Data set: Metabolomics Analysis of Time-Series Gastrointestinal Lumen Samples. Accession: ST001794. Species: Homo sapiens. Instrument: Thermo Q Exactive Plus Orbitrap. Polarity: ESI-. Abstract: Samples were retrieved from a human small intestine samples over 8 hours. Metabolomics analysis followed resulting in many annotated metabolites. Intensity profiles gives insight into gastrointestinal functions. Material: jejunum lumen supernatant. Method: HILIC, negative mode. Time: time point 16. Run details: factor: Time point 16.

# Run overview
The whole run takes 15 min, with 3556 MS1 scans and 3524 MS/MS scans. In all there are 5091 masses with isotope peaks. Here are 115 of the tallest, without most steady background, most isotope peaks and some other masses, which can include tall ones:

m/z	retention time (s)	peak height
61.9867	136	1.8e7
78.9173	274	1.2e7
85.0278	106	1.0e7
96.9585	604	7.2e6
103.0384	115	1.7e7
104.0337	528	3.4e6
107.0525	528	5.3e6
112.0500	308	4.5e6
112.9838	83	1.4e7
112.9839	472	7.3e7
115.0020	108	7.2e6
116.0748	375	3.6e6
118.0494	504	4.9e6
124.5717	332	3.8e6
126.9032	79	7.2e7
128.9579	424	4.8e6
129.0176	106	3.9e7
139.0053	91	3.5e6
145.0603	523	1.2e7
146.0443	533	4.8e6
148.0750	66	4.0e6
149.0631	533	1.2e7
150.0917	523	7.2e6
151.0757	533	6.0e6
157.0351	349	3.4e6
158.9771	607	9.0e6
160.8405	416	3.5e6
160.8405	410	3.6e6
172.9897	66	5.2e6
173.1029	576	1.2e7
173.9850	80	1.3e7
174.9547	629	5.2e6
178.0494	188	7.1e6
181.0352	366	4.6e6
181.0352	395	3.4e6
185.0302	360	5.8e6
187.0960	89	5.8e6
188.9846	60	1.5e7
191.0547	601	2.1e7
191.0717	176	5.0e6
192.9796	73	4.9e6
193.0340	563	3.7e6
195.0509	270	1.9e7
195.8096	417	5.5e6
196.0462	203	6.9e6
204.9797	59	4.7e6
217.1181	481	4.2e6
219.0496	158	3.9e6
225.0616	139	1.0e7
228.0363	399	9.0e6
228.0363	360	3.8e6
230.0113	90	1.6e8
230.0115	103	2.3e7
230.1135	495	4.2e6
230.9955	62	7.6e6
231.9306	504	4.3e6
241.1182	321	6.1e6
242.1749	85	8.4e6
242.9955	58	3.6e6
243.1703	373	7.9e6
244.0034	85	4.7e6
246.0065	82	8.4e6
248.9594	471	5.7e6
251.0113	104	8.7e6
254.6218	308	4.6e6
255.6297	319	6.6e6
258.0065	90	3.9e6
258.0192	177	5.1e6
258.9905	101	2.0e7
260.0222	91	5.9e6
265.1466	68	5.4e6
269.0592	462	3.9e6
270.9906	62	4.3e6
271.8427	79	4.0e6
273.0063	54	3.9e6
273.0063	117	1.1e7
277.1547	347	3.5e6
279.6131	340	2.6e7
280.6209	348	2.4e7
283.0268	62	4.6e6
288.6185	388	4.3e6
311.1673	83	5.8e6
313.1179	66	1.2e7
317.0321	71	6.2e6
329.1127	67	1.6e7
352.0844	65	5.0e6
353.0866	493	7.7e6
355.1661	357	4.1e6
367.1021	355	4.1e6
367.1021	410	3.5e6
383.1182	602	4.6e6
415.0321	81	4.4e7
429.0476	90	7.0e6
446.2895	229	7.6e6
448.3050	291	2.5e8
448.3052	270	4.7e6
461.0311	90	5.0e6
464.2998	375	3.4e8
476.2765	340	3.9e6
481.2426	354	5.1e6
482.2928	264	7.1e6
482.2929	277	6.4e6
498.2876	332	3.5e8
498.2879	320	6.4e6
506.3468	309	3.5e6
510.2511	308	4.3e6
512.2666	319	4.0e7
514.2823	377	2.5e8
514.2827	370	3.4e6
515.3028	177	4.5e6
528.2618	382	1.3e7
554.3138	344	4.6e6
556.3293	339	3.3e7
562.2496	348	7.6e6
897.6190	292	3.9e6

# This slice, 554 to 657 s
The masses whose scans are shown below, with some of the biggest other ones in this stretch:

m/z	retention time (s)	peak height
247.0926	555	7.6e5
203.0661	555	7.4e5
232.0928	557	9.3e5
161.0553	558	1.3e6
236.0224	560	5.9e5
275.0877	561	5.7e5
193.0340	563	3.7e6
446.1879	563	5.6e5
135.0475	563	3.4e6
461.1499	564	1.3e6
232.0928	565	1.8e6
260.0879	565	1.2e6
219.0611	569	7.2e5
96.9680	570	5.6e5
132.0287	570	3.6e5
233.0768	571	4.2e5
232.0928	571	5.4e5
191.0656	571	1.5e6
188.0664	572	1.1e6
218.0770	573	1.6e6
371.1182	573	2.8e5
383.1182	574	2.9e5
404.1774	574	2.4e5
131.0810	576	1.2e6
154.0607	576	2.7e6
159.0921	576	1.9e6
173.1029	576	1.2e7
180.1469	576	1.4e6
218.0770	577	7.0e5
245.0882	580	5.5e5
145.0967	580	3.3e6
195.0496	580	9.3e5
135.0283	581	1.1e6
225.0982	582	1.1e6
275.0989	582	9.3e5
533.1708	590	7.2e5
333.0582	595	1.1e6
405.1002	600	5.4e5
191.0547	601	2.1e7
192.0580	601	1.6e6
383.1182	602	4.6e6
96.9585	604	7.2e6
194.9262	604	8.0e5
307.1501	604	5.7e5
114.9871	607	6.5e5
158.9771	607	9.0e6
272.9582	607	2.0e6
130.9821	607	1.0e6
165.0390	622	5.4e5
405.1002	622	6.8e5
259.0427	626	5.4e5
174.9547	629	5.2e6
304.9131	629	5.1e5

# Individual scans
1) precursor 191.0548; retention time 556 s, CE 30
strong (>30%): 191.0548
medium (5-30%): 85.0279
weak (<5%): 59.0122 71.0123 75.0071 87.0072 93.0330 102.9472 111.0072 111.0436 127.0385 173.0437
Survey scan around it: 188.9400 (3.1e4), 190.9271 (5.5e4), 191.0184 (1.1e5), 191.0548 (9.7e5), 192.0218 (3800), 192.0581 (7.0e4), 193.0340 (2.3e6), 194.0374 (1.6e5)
[M-H]- of C7H12O6, probably Quinic acid, O=C(O)C1(O)CC(O)C(O)C(O)C1.
Possible structures for C7H12O6 [M-H]- (probability):
- Quinic acid, O=C(O)C1(O)CC(O)C(O)C(O)C1, p=86%
- not listed, p=14%
Assigned peaks:
- 191.0548 C7H11O6- precursor
- 173.0437 C7H9O5-
- 127.0385 C6H7O3-
- 111.0436 C6H7O2-
- 111.0072 C5H3O3-
- 93.0330 C6H5O-
- 87.0072 C3H3O3-
- 85.0279 C4H5O2-
- 75.0071 C2H3O3-
- 71.0123 C3H3O2-
- 59.0122 C2H3O2- acetate or sugar cross-ring ion

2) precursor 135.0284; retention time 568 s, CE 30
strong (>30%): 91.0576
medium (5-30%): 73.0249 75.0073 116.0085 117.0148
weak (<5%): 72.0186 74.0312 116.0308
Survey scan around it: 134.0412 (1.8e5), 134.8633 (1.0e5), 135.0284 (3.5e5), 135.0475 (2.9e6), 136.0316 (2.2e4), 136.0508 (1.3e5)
Tentative composition C4H7O5-. This scan alone may not settle the call. Some main peaks are unassigned, so the spectrum may be mixed. The spectrum may be mixed.

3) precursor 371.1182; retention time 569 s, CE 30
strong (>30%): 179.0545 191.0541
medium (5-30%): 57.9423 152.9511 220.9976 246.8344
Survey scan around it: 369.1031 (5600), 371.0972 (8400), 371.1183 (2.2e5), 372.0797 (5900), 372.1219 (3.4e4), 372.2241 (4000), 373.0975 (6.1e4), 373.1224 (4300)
Tentative composition C13H23O12-. This scan alone may not settle the call.
Assigned peaks:
- 191.0541 C7H11O6-
- 179.0545 C6H11O6-

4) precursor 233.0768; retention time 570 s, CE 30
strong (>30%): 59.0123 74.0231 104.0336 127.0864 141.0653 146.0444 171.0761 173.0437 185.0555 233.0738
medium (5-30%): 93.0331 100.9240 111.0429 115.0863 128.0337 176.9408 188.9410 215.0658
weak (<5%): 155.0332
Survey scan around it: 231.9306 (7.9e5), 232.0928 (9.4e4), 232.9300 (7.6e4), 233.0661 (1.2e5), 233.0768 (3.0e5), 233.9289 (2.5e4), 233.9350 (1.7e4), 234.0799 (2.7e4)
[M-H]- of C8H14N2O6; a weak lead is H-glu-ser-oh, NC(CCC(=O)O)C(=O)NC(CO)C(=O)O or something close to it. Class: Carboxylic acids and derivatives.
Assigned peaks:
- 233.0738 C8H13N2O6- precursor
- 215.0658 C8H11N2O5-
- 185.0555 C7H9N2O4-
- 173.0437 C7H9O5-
- 171.0761 C7H11N2O3-
- 155.0332 C7H7O4-
- 146.0444 C5H8NO4-
- 141.0653 C6H9N2O2-
- 128.0337 C5H6NO3-
- 127.0864 C6H11N2O-
- 115.0863 C5H11N2O-
- 111.0429 C6H7O2-
- 104.0336 C3H6NO3-
- 93.0331 C6H5O-
- 74.0231 C2H4NO2-
- 59.0123 C2H3O2-

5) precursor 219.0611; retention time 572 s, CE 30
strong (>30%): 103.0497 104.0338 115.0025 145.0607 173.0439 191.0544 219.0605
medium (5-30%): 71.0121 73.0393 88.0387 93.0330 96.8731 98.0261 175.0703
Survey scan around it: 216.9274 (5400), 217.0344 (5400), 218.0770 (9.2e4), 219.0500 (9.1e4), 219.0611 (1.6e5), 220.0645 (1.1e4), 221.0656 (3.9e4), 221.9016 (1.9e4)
[M-H]- of C7H12N2O6; a weak lead is H-ser-asp-oh, NC(CO)C(=O)NC(CC(=O)O)C(=O)O or something close to it. Class: Carboxylic acids and derivatives.
Assigned peaks:
- 219.0605 C7H11N2O6- precursor
- 175.0703 C6H11N2O4-
- 145.0607 C5H9N2O3-
- 115.0025 C4H3O4-
- 104.0338 C3H6NO3-
- 103.0497 C3H7N2O2-
- 93.0330 C6H5O-
- 88.0387 C3H6NO2-
- 73.0393 C2H5N2O-
- 71.0121 C3H3O2-

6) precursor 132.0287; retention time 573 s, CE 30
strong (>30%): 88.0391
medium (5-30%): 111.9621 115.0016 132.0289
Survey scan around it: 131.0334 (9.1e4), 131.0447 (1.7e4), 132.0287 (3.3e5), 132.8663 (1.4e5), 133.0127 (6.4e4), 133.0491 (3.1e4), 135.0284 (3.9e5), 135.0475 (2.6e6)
C4H6NO4-; most likely C4H7NO4 as [M-H]-. No structure assigned. This scan alone may not settle the call.
Possible structures for C4H7NO4 [M-H]- (probability):
- Aspartic acid, NC(CC(=O)O)C(=O)O, p=38%
- not listed, p=62%
Assigned peaks:
- 132.0289 C4H6NO4- precursor
- 115.0016 C4H3O4-
- 88.0391 C3H6NO2-

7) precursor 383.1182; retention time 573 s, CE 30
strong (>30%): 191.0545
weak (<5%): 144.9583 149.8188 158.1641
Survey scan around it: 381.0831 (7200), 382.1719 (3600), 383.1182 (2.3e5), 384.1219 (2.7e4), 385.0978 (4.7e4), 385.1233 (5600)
Tentative composition C14H23O12-. This scan alone may not settle the call.
Assigned peaks:
- 191.0545 C7H11O6-

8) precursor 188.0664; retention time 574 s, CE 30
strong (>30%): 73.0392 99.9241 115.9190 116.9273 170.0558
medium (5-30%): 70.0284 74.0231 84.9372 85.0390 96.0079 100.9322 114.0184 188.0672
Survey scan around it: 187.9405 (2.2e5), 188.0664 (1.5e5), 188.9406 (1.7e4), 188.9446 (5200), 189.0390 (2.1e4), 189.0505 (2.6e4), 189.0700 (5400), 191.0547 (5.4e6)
Ion formula C6H10N3O4-; adduct and structure open. Possibly formed in the source. Some main peaks are unassigned, so the spectrum may be mixed. The spectrum may be mixed.

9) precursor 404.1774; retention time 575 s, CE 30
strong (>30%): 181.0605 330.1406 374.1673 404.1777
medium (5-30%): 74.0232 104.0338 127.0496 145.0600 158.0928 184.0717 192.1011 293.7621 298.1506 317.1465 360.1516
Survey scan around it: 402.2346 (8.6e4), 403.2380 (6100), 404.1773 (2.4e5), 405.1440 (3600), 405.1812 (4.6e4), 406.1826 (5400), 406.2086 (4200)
Small ions: 145.0600 C5H9N2O3-, 127.0496 C5H7N2O2-, 104.0338 C3H6NO3-, 74.0232 C2H4NO2-.

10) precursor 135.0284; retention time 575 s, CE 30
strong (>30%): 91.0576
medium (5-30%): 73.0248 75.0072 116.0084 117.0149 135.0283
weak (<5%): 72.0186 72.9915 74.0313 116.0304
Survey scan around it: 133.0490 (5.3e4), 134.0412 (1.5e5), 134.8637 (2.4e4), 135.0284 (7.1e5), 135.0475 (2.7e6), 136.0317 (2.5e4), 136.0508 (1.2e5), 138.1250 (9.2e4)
Small ions: 75.0072 C2H3O3-. The spectrum may be mixed.

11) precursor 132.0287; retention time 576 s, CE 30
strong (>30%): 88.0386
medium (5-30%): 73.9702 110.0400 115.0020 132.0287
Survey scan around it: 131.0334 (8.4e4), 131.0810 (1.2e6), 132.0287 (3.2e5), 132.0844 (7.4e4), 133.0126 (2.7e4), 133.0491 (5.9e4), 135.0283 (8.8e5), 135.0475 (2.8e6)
C4H6NO4-; most likely C4H7NO4 as [M-H]-. No structure assigned. This scan alone may not settle the call.
Assigned peaks:
- 132.0287 C4H6NO4- precursor
- 115.0020 C4H3O4-
- 88.0386 C3H6NO2-

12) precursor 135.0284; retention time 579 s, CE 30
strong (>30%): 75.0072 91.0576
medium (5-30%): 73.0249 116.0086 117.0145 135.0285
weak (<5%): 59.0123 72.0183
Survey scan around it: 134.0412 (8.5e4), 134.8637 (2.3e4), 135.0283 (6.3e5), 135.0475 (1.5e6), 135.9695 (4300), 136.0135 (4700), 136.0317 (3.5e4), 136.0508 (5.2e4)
Tentative composition C4H7O5-. This scan alone may not settle the call. The spectrum may be mixed.

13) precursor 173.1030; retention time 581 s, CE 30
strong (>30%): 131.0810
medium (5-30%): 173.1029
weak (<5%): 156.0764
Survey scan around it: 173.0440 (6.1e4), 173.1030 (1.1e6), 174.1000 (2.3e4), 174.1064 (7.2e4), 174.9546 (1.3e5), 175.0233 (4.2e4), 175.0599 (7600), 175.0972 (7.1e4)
[M-H]- of C6H14N4O2; best candidate, uncertain: Arginine, NC(N)=NCCCC(N)C(=O)O. Class: Carboxylic acids and derivatives.
Possible structures for C6H14N4O2 [M-H]- (probability):
- Arginine, NC(N)=NCCCC(N)C(=O)O, p=64%
- not listed, p=36%
Assigned peaks:
- 173.1029 C6H13N4O2- precursor
- 131.0810 C5H11N2O2-

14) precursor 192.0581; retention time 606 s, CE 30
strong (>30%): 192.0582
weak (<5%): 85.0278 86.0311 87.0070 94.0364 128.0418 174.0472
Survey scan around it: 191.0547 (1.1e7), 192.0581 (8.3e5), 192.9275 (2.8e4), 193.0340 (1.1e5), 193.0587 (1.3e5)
Ion formula C7H11O6-; adduct and structure open. What was isolated is the M+1 isotope of that ion.

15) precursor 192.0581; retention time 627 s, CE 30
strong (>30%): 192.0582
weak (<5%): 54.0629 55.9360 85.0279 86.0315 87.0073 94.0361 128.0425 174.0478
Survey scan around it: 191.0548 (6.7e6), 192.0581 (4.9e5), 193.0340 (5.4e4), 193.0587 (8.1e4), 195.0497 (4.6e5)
Ion formula C7H11O6-; adduct and structure open. What was isolated is the M+1 isotope of that ion.

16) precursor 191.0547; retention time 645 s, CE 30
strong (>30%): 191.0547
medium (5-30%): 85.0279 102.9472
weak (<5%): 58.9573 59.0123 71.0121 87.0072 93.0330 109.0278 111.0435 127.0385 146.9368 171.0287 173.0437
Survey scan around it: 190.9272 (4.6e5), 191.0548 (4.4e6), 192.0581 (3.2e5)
[M-H]- of C7H12O6, probably Quinic acid, O=C(O)C1(O)CC(O)C(O)C(O)C1. Class: Organooxygen compounds.
Possible structures for C7H12O6 [M-H]- (probability):
- Quinic acid, O=C(O)C1(O)CC(O)C(O)C(O)C1, p=88%
- not listed, p=12%
Assigned peaks:
- 191.0547 C7H11O6- precursor
- 173.0437 C7H9O5-
- 127.0385 C6H7O3-
- 111.0435 C6H7O2-
- 109.0278 C6H5O2-
- 93.0330 C6H5O-
- 87.0072 C3H3O3-
- 85.0279 C4H5O2-
- 71.0121 C3H3O2-
- 59.0123 C2H3O2- acetate or sugar cross-ring ion

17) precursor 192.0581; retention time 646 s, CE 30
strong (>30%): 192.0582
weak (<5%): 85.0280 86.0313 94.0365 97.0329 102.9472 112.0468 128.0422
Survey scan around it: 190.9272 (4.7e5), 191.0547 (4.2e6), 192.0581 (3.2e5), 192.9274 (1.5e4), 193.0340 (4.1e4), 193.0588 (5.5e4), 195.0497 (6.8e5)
Tentative composition C7H11O6-. What was isolated is the M+1 isotope of that ion.

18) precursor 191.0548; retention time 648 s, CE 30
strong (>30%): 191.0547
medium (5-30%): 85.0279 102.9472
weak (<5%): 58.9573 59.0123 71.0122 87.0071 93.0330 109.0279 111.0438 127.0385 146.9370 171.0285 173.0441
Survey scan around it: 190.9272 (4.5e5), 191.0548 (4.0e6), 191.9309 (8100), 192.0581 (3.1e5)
[M-H]- of C7H12O6, probably Quinic acid, O=C(O)C1(O)CC(O)C(O)C(O)C1. Class: Organooxygen compounds.
Possible structures for C7H12O6 [M-H]- (probability):
- Quinic acid, O=C(O)C1(O)CC(O)C(O)C(O)C1, p=88%
- not listed, p=12%
Assigned peaks:
- 191.0547 C7H11O6- precursor
- 173.0441 C7H9O5-
- 127.0385 C6H7O3-
- 111.0438 C6H7O2-
- 109.0279 C6H5O2-
- 93.0330 C6H5O-
- 87.0071 C3H3O3-
- 85.0279 C4H5O2-
- 71.0122 C3H3O2-
- 59.0123 C2H3O2- acetate or sugar cross-ring ion

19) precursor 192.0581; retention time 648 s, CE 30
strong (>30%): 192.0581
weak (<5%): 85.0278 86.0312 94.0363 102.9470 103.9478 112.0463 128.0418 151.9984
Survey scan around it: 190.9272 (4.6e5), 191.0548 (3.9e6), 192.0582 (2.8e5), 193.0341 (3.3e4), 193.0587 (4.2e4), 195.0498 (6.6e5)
Tentative composition C7H11O6-. What was isolated is the M+1 isotope of that ion.

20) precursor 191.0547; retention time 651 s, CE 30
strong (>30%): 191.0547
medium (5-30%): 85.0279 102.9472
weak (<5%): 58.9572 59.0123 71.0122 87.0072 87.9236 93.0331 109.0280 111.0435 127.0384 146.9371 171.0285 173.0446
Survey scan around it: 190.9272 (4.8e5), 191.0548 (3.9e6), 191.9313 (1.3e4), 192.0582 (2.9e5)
Ion formula C7H11O6-; adduct and structure open. Class: Organooxygen compounds.
Assigned peaks:
- 191.0547 C7H11O6- precursor
- 173.0446 C7H9O5-
- 127.0384 C6H7O3-
- 111.0435 C6H7O2-
- 109.0280 C6H5O2-
- 93.0331 C6H5O-
- 87.0072 C3H3O3-
- 85.0279 C4H5O2-
- 71.0122 C3H3O2-
- 59.0123 C2H3O2-

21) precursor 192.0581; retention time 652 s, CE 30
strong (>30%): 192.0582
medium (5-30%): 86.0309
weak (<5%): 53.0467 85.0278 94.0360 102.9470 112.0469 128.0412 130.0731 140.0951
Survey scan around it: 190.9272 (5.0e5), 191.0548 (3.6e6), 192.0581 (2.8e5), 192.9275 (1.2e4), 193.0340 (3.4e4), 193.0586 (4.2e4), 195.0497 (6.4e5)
Ion formula C7H11O6-; adduct and structure open. What was isolated is the M+1 isotope of that ion.

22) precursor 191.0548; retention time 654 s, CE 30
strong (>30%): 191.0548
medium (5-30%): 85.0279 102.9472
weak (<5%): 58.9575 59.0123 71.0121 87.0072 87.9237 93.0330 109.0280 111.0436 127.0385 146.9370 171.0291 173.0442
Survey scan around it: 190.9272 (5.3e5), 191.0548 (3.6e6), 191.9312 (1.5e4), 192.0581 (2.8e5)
Ion formula C7H11O6-; adduct and structure open. Class: Organooxygen compounds.
Assigned peaks:
- 191.0548 C7H11O6- precursor
- 173.0442 C7H9O5-
- 127.0385 C6H7O3-
- 111.0436 C6H7O2-
- 109.0280 C6H5O2-
- 93.0330 C6H5O-
- 87.0072 C3H3O3-
- 85.0279 C4H5O2-
- 71.0121 C3H3O2-
- 59.0123 C2H3O2-

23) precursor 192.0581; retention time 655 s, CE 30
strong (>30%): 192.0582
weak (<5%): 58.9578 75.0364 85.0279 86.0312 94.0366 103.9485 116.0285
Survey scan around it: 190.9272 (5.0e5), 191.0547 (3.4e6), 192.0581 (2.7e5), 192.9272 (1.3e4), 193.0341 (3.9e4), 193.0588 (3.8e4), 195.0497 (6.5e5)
Ion formula C7H11O6-; adduct and structure open. What was isolated is the M+1 isotope of that ion.

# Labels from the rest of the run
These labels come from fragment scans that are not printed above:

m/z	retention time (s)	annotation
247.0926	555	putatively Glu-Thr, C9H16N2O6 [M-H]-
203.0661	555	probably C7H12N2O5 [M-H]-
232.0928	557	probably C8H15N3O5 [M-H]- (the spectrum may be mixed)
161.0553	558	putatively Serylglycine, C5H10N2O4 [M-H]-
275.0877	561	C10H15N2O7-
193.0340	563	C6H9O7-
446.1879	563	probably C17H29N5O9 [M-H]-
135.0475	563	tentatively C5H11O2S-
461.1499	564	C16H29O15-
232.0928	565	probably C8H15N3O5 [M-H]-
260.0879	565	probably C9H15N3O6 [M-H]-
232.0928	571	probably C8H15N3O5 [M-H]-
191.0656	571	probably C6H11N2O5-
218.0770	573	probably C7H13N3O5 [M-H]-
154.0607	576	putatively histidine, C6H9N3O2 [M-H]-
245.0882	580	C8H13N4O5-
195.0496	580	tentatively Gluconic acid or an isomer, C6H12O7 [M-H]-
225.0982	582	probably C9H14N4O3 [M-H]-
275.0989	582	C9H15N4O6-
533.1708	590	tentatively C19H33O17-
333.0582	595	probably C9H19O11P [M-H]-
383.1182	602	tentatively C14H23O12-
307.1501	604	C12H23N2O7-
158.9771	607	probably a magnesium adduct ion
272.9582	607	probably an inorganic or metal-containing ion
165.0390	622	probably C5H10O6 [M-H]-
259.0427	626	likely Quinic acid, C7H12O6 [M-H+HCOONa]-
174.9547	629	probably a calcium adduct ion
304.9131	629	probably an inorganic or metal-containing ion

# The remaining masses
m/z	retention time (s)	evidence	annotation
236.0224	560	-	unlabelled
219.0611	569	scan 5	tentatively H-ser-asp-oh or an isomer, C7H12N2O6 [M-H]-
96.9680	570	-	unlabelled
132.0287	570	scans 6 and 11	probably C4H7NO4 [M-H]-
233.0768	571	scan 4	tentatively H-glu-ser-oh or an isomer, C8H14N2O6 [M-H]-
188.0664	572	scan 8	probably C6H10N3O4- (the spectrum may be mixed)
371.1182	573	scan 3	tentatively C13H23O12-
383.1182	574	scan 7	tentatively C14H23O12-
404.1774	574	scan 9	unlabelled
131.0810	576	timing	probably an in-source fragment of the molecule that gives 173.1029 (tentatively Arginine)
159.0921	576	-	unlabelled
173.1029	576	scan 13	tentatively Arginine, C6H14N4O2 [M-H]-
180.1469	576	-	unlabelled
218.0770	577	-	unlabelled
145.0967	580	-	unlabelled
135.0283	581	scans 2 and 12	tentatively C4H7O5- (the spectrum may be mixed)
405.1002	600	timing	probably [2M+Na-2H]- of the molecule that gives 191.0547 (likely Quinic acid)
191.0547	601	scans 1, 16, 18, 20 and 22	likely Quinic acid, C7H12O6 [M-H]-
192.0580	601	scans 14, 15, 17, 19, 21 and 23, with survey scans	probably an isotope peak of 191.0547
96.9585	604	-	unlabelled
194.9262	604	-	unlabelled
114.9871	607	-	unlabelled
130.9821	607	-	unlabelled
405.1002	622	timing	probably [2M+Na-2H]- of the molecule that gives 259.0427 (likely Quinic acid)

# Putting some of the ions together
- At 576 s, 2 masses probably come from one molecule, tentatively Arginine (C6H14N4O2): 173.1029 [M-H]- and 131.0810 fragment.
- At 601 s, 2 masses probably come from one molecule, likely Quinic acid (C7H12O6): 191.0547 [M-H]- and 405.1002 [2M+Na-2H]-.
- At 626 s, 2 masses probably come from one molecule, likely Quinic acid (C7H12O6): 259.0427 [M-H+HCOONa]- and 405.1002 [2M+Na-2H]-.